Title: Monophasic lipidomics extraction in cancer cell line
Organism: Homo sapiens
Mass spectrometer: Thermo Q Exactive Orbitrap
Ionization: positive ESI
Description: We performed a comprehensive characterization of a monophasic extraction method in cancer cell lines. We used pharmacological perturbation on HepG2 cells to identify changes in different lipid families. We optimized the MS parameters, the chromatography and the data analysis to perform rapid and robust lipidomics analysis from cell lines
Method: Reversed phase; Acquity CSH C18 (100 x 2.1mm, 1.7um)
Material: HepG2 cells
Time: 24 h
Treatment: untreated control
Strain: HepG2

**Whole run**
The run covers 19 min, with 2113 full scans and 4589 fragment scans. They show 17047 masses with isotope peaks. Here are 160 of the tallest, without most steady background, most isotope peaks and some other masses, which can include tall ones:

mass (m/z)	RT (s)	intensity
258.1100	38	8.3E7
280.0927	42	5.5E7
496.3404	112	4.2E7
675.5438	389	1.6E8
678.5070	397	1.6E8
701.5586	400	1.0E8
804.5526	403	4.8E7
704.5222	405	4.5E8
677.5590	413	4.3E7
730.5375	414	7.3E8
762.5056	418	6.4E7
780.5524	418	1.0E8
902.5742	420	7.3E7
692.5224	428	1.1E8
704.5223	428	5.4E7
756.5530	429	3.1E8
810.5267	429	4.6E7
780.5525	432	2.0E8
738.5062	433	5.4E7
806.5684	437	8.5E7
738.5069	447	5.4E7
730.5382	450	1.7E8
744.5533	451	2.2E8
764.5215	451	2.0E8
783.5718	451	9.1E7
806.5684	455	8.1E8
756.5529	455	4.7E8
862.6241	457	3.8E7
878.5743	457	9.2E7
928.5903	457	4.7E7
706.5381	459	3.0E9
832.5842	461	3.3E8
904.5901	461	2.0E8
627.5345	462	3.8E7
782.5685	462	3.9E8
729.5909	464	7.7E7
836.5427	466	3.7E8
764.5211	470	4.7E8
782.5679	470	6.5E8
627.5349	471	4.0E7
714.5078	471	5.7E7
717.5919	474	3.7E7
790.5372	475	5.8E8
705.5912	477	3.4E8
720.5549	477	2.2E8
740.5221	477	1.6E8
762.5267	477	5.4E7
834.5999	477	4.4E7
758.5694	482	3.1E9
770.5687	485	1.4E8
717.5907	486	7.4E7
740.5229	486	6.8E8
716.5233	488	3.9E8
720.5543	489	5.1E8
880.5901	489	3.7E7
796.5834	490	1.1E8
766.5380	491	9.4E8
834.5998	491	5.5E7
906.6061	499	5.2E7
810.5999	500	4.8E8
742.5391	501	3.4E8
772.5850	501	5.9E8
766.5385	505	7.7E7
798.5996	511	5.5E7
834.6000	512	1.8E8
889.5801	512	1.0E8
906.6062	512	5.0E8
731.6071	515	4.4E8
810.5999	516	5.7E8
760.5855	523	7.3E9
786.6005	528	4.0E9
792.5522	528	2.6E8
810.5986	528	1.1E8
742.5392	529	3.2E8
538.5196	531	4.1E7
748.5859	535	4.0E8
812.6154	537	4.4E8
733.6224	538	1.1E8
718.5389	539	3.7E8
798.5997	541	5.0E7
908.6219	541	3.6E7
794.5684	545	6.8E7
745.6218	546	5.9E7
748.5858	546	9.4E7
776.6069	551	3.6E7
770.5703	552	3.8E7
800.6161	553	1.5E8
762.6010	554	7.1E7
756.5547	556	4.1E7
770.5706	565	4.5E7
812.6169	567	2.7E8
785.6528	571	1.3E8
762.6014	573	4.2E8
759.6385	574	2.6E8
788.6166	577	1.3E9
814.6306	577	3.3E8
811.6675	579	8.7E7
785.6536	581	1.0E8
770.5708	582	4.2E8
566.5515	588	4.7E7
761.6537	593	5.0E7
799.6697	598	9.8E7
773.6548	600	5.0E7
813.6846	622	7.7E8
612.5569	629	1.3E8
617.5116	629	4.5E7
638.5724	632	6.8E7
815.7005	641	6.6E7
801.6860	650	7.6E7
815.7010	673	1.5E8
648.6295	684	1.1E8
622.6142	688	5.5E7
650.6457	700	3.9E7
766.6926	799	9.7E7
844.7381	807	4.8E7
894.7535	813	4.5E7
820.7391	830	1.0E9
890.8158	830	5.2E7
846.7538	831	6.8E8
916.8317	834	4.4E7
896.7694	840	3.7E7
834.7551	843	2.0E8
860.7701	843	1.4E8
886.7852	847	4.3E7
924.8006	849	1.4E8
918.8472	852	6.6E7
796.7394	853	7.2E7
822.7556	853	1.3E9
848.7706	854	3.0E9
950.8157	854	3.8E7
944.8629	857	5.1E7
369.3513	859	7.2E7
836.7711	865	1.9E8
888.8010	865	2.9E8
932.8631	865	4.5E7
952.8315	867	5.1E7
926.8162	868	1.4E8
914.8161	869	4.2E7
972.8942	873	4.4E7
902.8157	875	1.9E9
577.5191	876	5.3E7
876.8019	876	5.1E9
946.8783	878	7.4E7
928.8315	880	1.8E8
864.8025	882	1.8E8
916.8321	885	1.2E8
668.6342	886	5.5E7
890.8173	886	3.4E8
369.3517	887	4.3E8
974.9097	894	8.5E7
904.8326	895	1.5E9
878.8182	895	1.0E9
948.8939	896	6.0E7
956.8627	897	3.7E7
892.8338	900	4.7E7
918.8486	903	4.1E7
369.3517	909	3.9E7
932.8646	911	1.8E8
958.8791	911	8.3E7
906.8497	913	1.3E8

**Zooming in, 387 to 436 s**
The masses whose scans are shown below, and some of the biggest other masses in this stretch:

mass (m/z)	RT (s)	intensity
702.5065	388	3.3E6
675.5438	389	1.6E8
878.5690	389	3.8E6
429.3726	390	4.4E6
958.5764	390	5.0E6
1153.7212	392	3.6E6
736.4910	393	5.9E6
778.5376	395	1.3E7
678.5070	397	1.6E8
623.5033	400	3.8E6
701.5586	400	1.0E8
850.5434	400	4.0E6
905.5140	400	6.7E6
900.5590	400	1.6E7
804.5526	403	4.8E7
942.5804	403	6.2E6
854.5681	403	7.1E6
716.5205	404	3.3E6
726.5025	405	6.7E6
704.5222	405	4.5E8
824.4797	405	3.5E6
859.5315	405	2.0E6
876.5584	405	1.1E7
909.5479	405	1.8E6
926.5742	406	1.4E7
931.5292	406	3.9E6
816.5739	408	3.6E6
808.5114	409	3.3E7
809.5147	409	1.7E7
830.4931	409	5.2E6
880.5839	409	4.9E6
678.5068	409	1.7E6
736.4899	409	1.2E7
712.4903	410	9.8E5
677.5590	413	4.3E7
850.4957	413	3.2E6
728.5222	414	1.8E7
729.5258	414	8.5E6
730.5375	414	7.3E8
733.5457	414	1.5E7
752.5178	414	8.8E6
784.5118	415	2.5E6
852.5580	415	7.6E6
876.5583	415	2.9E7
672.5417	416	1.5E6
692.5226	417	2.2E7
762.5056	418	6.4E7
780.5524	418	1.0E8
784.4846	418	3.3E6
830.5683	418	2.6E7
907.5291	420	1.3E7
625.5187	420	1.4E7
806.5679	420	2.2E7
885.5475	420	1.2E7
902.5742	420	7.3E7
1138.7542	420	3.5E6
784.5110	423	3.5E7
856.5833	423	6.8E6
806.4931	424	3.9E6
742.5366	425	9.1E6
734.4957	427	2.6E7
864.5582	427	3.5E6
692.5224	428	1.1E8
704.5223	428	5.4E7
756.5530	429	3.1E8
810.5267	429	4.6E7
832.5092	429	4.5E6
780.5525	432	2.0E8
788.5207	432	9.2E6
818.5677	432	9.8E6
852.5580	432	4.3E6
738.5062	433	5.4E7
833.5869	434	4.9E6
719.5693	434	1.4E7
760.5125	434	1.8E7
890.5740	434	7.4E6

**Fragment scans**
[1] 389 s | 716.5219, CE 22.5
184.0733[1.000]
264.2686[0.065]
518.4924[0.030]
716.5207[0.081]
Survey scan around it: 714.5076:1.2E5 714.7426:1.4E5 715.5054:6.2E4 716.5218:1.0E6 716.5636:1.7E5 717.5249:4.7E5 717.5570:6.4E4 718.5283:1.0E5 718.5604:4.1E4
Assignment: Composition C39H75NO8P+; not identified further.
Fragment ions:
184.0733 C5H15NO4P+
264.2686 C18H34N+
716.5207 precursor

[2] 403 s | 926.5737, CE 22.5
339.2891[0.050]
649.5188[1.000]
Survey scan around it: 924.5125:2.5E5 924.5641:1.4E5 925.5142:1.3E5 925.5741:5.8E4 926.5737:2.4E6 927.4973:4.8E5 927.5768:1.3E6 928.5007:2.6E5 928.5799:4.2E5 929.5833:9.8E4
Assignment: PI 40:7, C49H81O13P, [M+NH4]+; phosphatidylinositol by its class-specific fragments.
Fragment ions:
339.2891 C21H39O3+

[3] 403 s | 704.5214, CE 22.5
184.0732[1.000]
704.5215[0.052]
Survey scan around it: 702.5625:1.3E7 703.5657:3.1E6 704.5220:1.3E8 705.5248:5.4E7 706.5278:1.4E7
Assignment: Likely formula C38H74NO8P ([M+H]+, ion C38H75NO8P+).
Fragment ions:
184.0732 C5H15NO4P+
704.5215 precursor

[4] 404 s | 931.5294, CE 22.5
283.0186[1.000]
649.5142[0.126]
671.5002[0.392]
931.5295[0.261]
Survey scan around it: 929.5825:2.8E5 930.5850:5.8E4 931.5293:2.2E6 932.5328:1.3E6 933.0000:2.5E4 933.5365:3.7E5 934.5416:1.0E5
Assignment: Appears at about the same time as scan 2, and the two masses fit one molecule, C49H81O13P, as [M+NH4]+ there and [M+Na]+ here. The ion is then C49H81NaO13P+.
Fragment ions:
283.0186 C6H13NaO9P+
931.5295 precursor

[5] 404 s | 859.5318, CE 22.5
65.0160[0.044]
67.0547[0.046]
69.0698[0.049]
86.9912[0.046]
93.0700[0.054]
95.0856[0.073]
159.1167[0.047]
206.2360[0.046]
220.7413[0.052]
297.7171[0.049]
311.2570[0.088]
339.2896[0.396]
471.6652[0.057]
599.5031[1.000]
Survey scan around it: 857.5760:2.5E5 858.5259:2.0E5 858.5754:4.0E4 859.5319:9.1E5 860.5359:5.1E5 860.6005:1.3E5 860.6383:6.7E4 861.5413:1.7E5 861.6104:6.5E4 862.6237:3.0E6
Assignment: Likely formula C45H79O13P ([M+H]+, ion C45H80O13P+).
Fragment ions:
67.0547 C5H7+
69.0698 C5H9+
93.0700 C7H9+
95.0856 C7H11+
159.1167 C12H15+
311.2570 C19H35O3+
339.2896 C21H39O3+
599.5031 C39H67O4+

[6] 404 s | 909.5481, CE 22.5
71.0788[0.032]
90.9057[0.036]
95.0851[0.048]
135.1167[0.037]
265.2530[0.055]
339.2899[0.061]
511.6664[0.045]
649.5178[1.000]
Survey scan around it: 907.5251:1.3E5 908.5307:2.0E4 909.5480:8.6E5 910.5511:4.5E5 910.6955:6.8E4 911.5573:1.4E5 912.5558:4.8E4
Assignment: Elutes with scan 2, and together they fit one molecule, C49H81O13P, as [M+NH4]+ there and [M+H]+ here. So this ion is probably C49H82O13P+.
Fragment ions:
95.0851 C7H11+
265.2530 C18H33O+
339.2899 C21H39O3+

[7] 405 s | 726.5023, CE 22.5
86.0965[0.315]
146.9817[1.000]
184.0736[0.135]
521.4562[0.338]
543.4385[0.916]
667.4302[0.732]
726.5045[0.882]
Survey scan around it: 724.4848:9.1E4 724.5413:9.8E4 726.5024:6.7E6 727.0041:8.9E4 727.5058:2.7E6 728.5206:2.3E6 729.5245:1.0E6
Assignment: Elutes with scan 3, and together they fit one molecule, C38H74NO8P, as [M+H]+ there and [M+Na]+ here. [M+Na]+ of PC 30:1, C38H74NO8P.
Fragment ions:
86.0965 C5H12N+
146.9817 C2H5NaO4P+
667.4302 C35H65NaO8P+ loss of C3H9N
726.5045 precursor

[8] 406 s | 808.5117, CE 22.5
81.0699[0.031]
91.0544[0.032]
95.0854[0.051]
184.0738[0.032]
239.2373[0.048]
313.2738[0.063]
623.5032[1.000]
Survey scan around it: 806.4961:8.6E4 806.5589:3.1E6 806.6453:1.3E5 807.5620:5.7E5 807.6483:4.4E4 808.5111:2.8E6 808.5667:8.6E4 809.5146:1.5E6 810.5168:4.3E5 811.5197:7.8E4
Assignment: [M+H]+ of PS 38:6, C44H74NO10P (rule-based lipid annotation). Only the total of carbons and double bonds is known.
Fragment ions:
95.0854 C7H11+
239.2373 C16H31O+
313.2738 C19H37O3+

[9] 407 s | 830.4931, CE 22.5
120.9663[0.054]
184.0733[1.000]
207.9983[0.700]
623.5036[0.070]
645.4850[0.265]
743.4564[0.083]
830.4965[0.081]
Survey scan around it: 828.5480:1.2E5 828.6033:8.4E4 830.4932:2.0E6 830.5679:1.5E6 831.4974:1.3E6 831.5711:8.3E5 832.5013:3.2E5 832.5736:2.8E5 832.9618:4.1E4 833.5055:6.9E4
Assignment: Comes out with scan 8, and together they fit one molecule, C44H74NO10P, as [M+H]+ there and [M+Na]+ here. The ion is then C44H74NNaO10P+.
Fragment ions:
207.9983 C3H8NNaO6P+
830.4965 precursor

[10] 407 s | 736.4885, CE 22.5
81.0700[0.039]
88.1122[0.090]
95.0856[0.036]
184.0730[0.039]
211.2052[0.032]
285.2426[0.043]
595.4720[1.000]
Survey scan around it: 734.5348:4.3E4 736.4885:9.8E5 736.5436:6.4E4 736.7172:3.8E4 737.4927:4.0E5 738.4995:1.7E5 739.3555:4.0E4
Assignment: phosphatidylethanolamine; PE 36:6; C41H70NO8P; [M+H]+. Only the total of carbons and double bonds is known.
Fragment ions:
88.1122 C5H14N+
285.2426 C17H33O3+
595.4720 C39H63O4+ loss of C2H8NO4P

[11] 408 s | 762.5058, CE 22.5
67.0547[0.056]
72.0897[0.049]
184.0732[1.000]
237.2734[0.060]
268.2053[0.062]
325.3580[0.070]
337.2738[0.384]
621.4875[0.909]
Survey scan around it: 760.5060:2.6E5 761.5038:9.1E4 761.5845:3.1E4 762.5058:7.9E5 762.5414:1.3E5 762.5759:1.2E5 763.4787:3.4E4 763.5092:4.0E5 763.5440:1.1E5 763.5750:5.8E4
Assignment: Composition C43H73NO8P+; not identified further.
Fragment ions:
67.0547 C5H7+
184.0732 C5H15NO4P+
268.2053 C19H26N+
337.2738 C21H37O3+
621.4875 C41H65O4+ loss of C2H8NO4P

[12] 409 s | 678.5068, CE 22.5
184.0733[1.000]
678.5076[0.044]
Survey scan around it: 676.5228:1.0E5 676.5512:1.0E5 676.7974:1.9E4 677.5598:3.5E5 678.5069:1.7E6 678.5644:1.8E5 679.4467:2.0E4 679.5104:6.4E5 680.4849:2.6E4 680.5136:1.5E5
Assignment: [M+H]+ of PC 28:0, C36H72NO8P.
Fragment ions:
184.0733 C5H15NO4P+
678.5076 precursor

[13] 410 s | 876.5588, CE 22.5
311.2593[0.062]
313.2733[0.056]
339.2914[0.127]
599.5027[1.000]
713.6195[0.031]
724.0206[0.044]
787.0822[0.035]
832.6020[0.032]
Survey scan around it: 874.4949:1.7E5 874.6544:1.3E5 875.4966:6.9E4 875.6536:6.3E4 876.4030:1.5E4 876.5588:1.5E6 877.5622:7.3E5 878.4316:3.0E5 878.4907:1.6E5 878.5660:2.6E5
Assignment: Fragments are those of a phosphatidylinositol. Mass fits PI 36:4, C45H79O13P, as [M+NH4]+. Only the total of carbons and double bonds is known.
Fragment ions:
311.2593 C19H35O3+
313.2733 C19H37O3+
339.2914 C24H37N+•
599.5027 C39H67O4+

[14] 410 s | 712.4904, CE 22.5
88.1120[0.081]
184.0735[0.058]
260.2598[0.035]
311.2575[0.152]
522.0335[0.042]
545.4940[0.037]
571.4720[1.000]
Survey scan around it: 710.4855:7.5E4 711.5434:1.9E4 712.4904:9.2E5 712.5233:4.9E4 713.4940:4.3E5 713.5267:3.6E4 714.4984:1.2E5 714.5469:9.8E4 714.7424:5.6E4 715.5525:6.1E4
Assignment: Composition C39H71NO8P+; not identified further. Class: Glycerophospholipids.
Fragment ions:
88.1120 C5H14N+
184.0735 C5H15NO4P+
311.2575 C19H35O3+
571.4720 C37H63O4+ loss of C2H8NO4P

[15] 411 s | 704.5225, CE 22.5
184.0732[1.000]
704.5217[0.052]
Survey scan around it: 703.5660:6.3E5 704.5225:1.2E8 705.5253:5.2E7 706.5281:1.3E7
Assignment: Appears at about the same time as scan 7, and the two masses fit one molecule, C38H74NO8P, as [M+Na]+ there and [M+H]+ here. So this ion is probably C38H75NO8P+.
Fragment ions:
184.0732 C5H15NO4P+
704.5217 precursor

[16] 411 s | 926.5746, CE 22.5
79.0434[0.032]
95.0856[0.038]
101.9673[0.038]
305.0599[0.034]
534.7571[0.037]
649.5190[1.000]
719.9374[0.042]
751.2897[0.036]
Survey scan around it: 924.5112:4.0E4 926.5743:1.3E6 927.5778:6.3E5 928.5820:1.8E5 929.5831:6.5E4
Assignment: PI 40:7, C49H81O13P, [M+NH4]+; phosphatidylinositol by its class-specific fragments.

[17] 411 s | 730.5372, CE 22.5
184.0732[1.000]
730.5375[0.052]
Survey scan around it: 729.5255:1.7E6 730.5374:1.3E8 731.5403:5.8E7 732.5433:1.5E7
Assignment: Composition C40H77NO8P+; not identified further. Class: Glycerophospholipids.
Fragment ions:
184.0732 C5H15NO4P+
730.5375 precursor

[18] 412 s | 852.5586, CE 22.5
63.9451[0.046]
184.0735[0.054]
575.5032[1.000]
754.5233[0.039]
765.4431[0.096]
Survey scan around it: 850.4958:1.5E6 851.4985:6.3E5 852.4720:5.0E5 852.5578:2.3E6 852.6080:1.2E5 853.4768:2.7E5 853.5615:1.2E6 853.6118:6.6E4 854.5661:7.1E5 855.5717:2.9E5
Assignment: Fragments are those of a phosphatidylinositol. Mass fits PI 34:2, C43H79O13P, as [M+NH4]+. Only the total of carbons and double bonds is known.
Fragment ions:
575.5032 C37H67O4+

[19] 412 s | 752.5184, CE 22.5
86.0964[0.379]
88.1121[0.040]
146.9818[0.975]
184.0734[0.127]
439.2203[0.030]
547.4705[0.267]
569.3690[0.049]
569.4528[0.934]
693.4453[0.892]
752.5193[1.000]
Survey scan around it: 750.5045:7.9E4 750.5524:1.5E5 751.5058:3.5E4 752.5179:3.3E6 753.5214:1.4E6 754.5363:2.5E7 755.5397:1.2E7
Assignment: Likely formula C40H76NO8P ([M+Na]+, ion C40H76NNaO8P+). Class: Glycerophospholipids.
Fragment ions:
86.0964 C5H12N+
88.1121 C5H14N+
146.9818 C2H5NaO4P+
693.4453 C37H67NaO8P+ loss of C3H9N
752.5193 precursor

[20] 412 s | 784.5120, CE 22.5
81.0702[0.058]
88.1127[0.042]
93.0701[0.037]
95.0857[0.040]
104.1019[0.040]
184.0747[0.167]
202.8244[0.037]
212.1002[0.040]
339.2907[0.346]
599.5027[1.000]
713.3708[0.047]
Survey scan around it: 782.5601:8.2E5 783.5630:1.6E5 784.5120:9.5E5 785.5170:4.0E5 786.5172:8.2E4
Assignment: Level 3: PS 36:4 | C42H74NO10P | [M+H]+. Only the total of carbons and double bonds is known.
Fragment ions:
81.0702 C6H9+
88.1127 C5H14N+
95.0857 C7H11+
339.2907 C21H39O3+
599.5027 C39H67O4+ loss of C3H8NO6P

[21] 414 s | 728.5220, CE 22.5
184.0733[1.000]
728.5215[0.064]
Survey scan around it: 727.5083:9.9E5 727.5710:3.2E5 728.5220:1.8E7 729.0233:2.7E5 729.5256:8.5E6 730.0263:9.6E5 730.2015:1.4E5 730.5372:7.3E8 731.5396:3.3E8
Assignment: [M+H]+ of PC 32:3, C40H74NO8P.
Fragment ions:
184.0733 C5H15NO4P+
728.5215 precursor

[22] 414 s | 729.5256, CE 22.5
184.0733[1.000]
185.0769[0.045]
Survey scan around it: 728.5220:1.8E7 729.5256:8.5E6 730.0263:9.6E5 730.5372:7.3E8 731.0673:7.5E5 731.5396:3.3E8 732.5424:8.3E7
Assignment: Likely the lipid PC 32:3 (C40H74NO8P, [M+H]+). What was isolated is the M+1 isotope of that ion.

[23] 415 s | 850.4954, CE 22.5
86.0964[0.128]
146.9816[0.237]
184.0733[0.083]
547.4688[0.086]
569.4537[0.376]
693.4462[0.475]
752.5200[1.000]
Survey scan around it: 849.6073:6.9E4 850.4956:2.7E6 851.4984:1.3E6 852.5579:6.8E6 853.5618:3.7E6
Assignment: Mass differences fit H3PO4 to 752.5200. Fragments with one fitting formula: 86.0964 C5H12N+.

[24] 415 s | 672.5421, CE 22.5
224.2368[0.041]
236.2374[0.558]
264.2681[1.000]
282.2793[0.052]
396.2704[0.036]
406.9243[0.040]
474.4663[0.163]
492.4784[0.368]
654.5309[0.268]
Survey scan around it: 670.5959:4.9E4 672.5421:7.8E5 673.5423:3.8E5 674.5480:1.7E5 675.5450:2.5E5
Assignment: Level 3: HexCer 32:1;O2 | C38H73NO8 | [M+H]+.
Fragment ions:
224.2368 C15H30N+
236.2374 C16H30N+
264.2681 C18H34N+
282.2793 C18H36NO+
474.4663 C32H60NO+ loss of C6H14O7
492.4784 C32H62NO2+ loss of C6H12O6
654.5309 C38H72NO7+ loss of H2O

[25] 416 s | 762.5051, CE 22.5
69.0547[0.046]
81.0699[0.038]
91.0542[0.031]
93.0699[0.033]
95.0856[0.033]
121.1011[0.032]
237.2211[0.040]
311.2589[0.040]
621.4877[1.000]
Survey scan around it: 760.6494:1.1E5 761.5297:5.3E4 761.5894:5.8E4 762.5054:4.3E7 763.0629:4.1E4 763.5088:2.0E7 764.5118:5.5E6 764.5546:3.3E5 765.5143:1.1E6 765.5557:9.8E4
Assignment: Level 3: PE 38:7 | C43H72NO8P | [M+H]+.
Fragment ions:
237.2211 C16H29O+
311.2589 C19H35O3+
621.4877 C41H65O4+ loss of C2H8NO4P

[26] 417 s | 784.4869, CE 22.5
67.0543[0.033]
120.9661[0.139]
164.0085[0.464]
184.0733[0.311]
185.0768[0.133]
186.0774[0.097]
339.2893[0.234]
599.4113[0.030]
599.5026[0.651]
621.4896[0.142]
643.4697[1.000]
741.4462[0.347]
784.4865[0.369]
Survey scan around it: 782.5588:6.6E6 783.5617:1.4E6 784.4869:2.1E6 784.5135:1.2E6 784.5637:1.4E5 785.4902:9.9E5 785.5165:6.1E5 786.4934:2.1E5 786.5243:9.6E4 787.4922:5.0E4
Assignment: Elutes with scan 25, and the two masses fit one molecule, C43H72NO8P, as [M+H]+ there and [M+Na]+ here. That would make the ion C43H72NNaO8P+.
Fragment ions:
164.0085 C2H8NNaO4P+
339.2893 C21H39O3+
621.4896 C41H65O4+ loss of C2H7NNaO4P
741.4462 C41H67NaO8P+ loss of C2H5N
784.4865 precursor

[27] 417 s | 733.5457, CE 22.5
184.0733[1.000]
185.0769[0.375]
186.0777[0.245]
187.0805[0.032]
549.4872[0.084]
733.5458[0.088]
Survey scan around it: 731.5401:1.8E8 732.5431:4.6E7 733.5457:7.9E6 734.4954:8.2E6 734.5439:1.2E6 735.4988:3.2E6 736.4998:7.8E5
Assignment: Tentative composition C39H78N2O8P+. This ion alone may not settle the call.
Fragment ions:
184.0733 C5H15NO4P+
549.4872 C35H65O4+ loss of C4H13N2O4P
733.5458 precursor

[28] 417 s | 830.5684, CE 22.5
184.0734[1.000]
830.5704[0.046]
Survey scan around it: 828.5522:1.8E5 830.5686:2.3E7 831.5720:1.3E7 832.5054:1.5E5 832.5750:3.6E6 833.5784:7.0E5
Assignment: Tentative composition C48H81NO8P+.
Fragment ions:
184.0734 C5H15NO4P+
830.5704 precursor

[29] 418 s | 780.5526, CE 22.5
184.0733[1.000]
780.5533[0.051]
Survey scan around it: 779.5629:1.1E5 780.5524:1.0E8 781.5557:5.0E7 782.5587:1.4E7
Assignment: Likely the lipid PC 36:5 (C44H78NO8P, [M+H]+).
Fragment ions:
184.0733 C5H15NO4P+
780.5533 precursor

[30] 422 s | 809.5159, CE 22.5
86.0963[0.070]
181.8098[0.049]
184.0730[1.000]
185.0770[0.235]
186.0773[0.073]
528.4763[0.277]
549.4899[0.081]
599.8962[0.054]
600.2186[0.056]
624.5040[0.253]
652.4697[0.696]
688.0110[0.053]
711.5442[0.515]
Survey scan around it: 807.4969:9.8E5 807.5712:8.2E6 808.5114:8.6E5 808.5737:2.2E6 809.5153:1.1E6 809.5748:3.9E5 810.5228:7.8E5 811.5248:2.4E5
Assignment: Likely the lipid PS 38:6 (C44H74NO10P, [M+H]+). What was isolated is the M+1 isotope of that ion.

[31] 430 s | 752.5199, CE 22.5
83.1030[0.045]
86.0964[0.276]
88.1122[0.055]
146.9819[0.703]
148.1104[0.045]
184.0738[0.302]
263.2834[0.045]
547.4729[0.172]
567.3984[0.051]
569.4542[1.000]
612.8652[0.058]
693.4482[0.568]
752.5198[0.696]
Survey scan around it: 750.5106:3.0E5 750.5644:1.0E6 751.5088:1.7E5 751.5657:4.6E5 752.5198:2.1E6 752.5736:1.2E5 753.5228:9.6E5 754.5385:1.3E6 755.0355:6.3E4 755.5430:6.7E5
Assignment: Likely formula C40H76NO8P ([M+Na]+, ion C40H76NNaO8P+).
Fragment ions:
86.0964 C5H12N+
88.1122 C5H14N+
146.9819 C2H5NaO4P+
148.1104 C8H15NNa+
693.4482 C37H67NaO8P+ loss of C3H9N
752.5198 precursor

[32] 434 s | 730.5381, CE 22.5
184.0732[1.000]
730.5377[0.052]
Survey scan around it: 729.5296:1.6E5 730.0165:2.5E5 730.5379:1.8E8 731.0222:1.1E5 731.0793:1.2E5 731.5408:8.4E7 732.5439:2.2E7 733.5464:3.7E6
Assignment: This mass peaks at the same time as that of scan 19, and together they fit one molecule, C40H76NO8P, as [M+Na]+ there and [M+H]+ here. The ion is then C40H77NO8P+.
Fragment ions:
184.0732 C5H15NO4P+
730.5377 precursor

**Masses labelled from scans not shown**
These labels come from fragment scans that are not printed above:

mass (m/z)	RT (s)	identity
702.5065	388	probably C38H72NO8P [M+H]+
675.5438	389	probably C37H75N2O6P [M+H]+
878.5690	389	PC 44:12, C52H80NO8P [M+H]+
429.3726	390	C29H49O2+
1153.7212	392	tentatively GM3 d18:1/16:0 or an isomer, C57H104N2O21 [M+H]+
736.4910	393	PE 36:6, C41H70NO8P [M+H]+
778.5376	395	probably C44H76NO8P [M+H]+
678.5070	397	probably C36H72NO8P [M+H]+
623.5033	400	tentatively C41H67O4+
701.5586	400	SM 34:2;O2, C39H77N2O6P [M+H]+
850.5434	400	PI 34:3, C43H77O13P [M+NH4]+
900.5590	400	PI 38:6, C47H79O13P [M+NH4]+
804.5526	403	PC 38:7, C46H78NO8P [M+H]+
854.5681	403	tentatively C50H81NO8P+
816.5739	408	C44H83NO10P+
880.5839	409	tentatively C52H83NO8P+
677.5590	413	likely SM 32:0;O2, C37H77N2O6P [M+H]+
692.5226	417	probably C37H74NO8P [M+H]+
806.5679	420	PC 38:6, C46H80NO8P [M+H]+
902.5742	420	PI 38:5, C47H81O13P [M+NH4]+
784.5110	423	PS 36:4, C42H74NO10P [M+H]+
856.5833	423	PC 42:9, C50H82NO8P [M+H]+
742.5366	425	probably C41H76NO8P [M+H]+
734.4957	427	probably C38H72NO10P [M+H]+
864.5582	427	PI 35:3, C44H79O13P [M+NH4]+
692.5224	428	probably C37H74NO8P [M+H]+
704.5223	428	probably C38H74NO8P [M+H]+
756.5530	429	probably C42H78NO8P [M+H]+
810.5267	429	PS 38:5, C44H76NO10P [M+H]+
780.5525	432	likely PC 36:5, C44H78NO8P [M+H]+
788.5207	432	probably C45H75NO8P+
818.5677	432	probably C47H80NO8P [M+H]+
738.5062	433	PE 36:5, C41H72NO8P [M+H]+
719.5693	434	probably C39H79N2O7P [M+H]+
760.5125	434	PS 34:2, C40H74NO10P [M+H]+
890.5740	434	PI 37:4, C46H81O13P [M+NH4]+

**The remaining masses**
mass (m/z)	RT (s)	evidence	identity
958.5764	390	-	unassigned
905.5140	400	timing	probably [M+Na]+ of the molecule that gives 900.5590 (PI 38:6)
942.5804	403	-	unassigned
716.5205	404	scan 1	C39H75NO8P+
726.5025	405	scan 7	PC 30:1, C38H74NO8P [M+Na]+
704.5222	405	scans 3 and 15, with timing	probably [M+H]+ of the molecule that gives 726.5025 (PC 30:1)
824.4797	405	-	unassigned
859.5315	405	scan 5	probably C45H79O13P [M+H]+
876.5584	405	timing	probably [M+NH4]+ of the molecule that gives 859.5315 (C45H79O13P)
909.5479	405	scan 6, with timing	probably [M+H]+ of the molecule that gives 926.5742 (PI 40:7)
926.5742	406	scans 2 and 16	PI 40:7, C49H81O13P [M+NH4]+
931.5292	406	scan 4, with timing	probably [M+Na]+ of the molecule that gives 926.5742 (PI 40:7)
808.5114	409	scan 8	PS 38:6, C44H74NO10P [M+H]+
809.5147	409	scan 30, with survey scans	probably an isotope peak of 808.5114
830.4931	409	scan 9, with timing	probably [M+Na]+ of the molecule that gives 808.5114 (PS 38:6)
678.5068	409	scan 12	PC 28:0, C36H72NO8P [M+H]+
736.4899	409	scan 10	PE 36:6, C41H70NO8P [M+H]+
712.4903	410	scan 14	C39H71NO8P+
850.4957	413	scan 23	unassigned
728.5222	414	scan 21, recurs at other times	PC 32:3, C40H74NO8P [M+H]+ (perhaps background, or a peak's tail)
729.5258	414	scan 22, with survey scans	probably an isotope peak of 728.5222
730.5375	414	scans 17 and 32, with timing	probably [M+H]+ of the molecule that gives 752.5178 (C40H76NO8P)
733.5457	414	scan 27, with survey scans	probably an isotope peak of 730.5375, and not the ion that its scan alone suggests
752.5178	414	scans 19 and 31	probably C40H76NO8P [M+Na]+
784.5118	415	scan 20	PS 36:4, C42H74NO10P [M+H]+
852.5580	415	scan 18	PI 34:2, C43H79O13P [M+NH4]+
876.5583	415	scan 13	PI 36:4, C45H79O13P [M+NH4]+
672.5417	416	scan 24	HexCer 32:1;O2, C38H73NO8 [M+H]+
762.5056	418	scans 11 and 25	PE 38:7, C43H72NO8P [M+H]+
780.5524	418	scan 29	likely PC 36:5, C44H78NO8P [M+H]+
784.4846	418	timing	probably [M+Na]+ of the molecule that gives 762.5056 (PE 38:7)
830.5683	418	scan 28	tentatively C48H81NO8P+
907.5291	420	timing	probably [M+Na]+ of the molecule that gives 902.5742 (PI 38:5)
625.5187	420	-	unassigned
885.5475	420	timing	probably [M+H]+ of the molecule that gives 902.5742 (PI 38:5)
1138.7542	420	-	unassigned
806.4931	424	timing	probably [M+Na]+ of the molecule that gives 784.5110 (PS 36:4)
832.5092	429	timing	probably [M+Na]+ of the molecule that gives 810.5267 (PS 38:5)
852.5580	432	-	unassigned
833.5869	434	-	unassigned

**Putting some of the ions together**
- At 400 s, 2 masses probably come from one molecule, PI 38:6 (C47H79O13P): 900.5590 [M+NH4]+ and 905.5140 [M+Na]+.
- At 405 s, 2 masses probably come from one molecule, PC 30:1 (C38H74NO8P): 726.5025 [M+Na]+ and 704.5222 [M+H]+.
- At 405 s, 2 masses probably come from one molecule, C45H79O13P: 859.5315 [M+H]+ and 876.5584 [M+NH4]+.
- At 406 s, 3 masses probably come from one molecule, PI 40:7 (C49H81O13P): 926.5742 [M+NH4]+, 909.5479 [M+H]+ and 931.5292 [M+Na]+.
- At 409 s, 2 masses probably come from one molecule, PS 38:6 (C44H74NO10P): 808.5114 [M+H]+ and 830.4931 [M+Na]+.
- At 414 s, 2 masses probably come from one molecule, C40H76NO8P: 752.5178 [M+Na]+ and 730.5375 [M+H]+.
- At 418 s, 2 masses probably come from one molecule, PE 38:7 (C43H72NO8P): 762.5056 [M+H]+ and 784.4846 [M+Na]+.
- At 420 s, 3 masses probably come from one molecule, PI 38:5 (C47H81O13P): 902.5742 [M+NH4]+, 885.5475 [M+H]+ and 907.5291 [M+Na]+.
- At 423 s, 2 masses probably come from one molecule, PS 36:4 (C42H74NO10P): 784.5110 [M+H]+ and 806.4931 [M+Na]+.
- At 429 s, 2 masses probably come from one molecule, PS 38:5 (C44H76NO10P): 810.5267 [M+H]+ and 832.5092 [M+Na]+.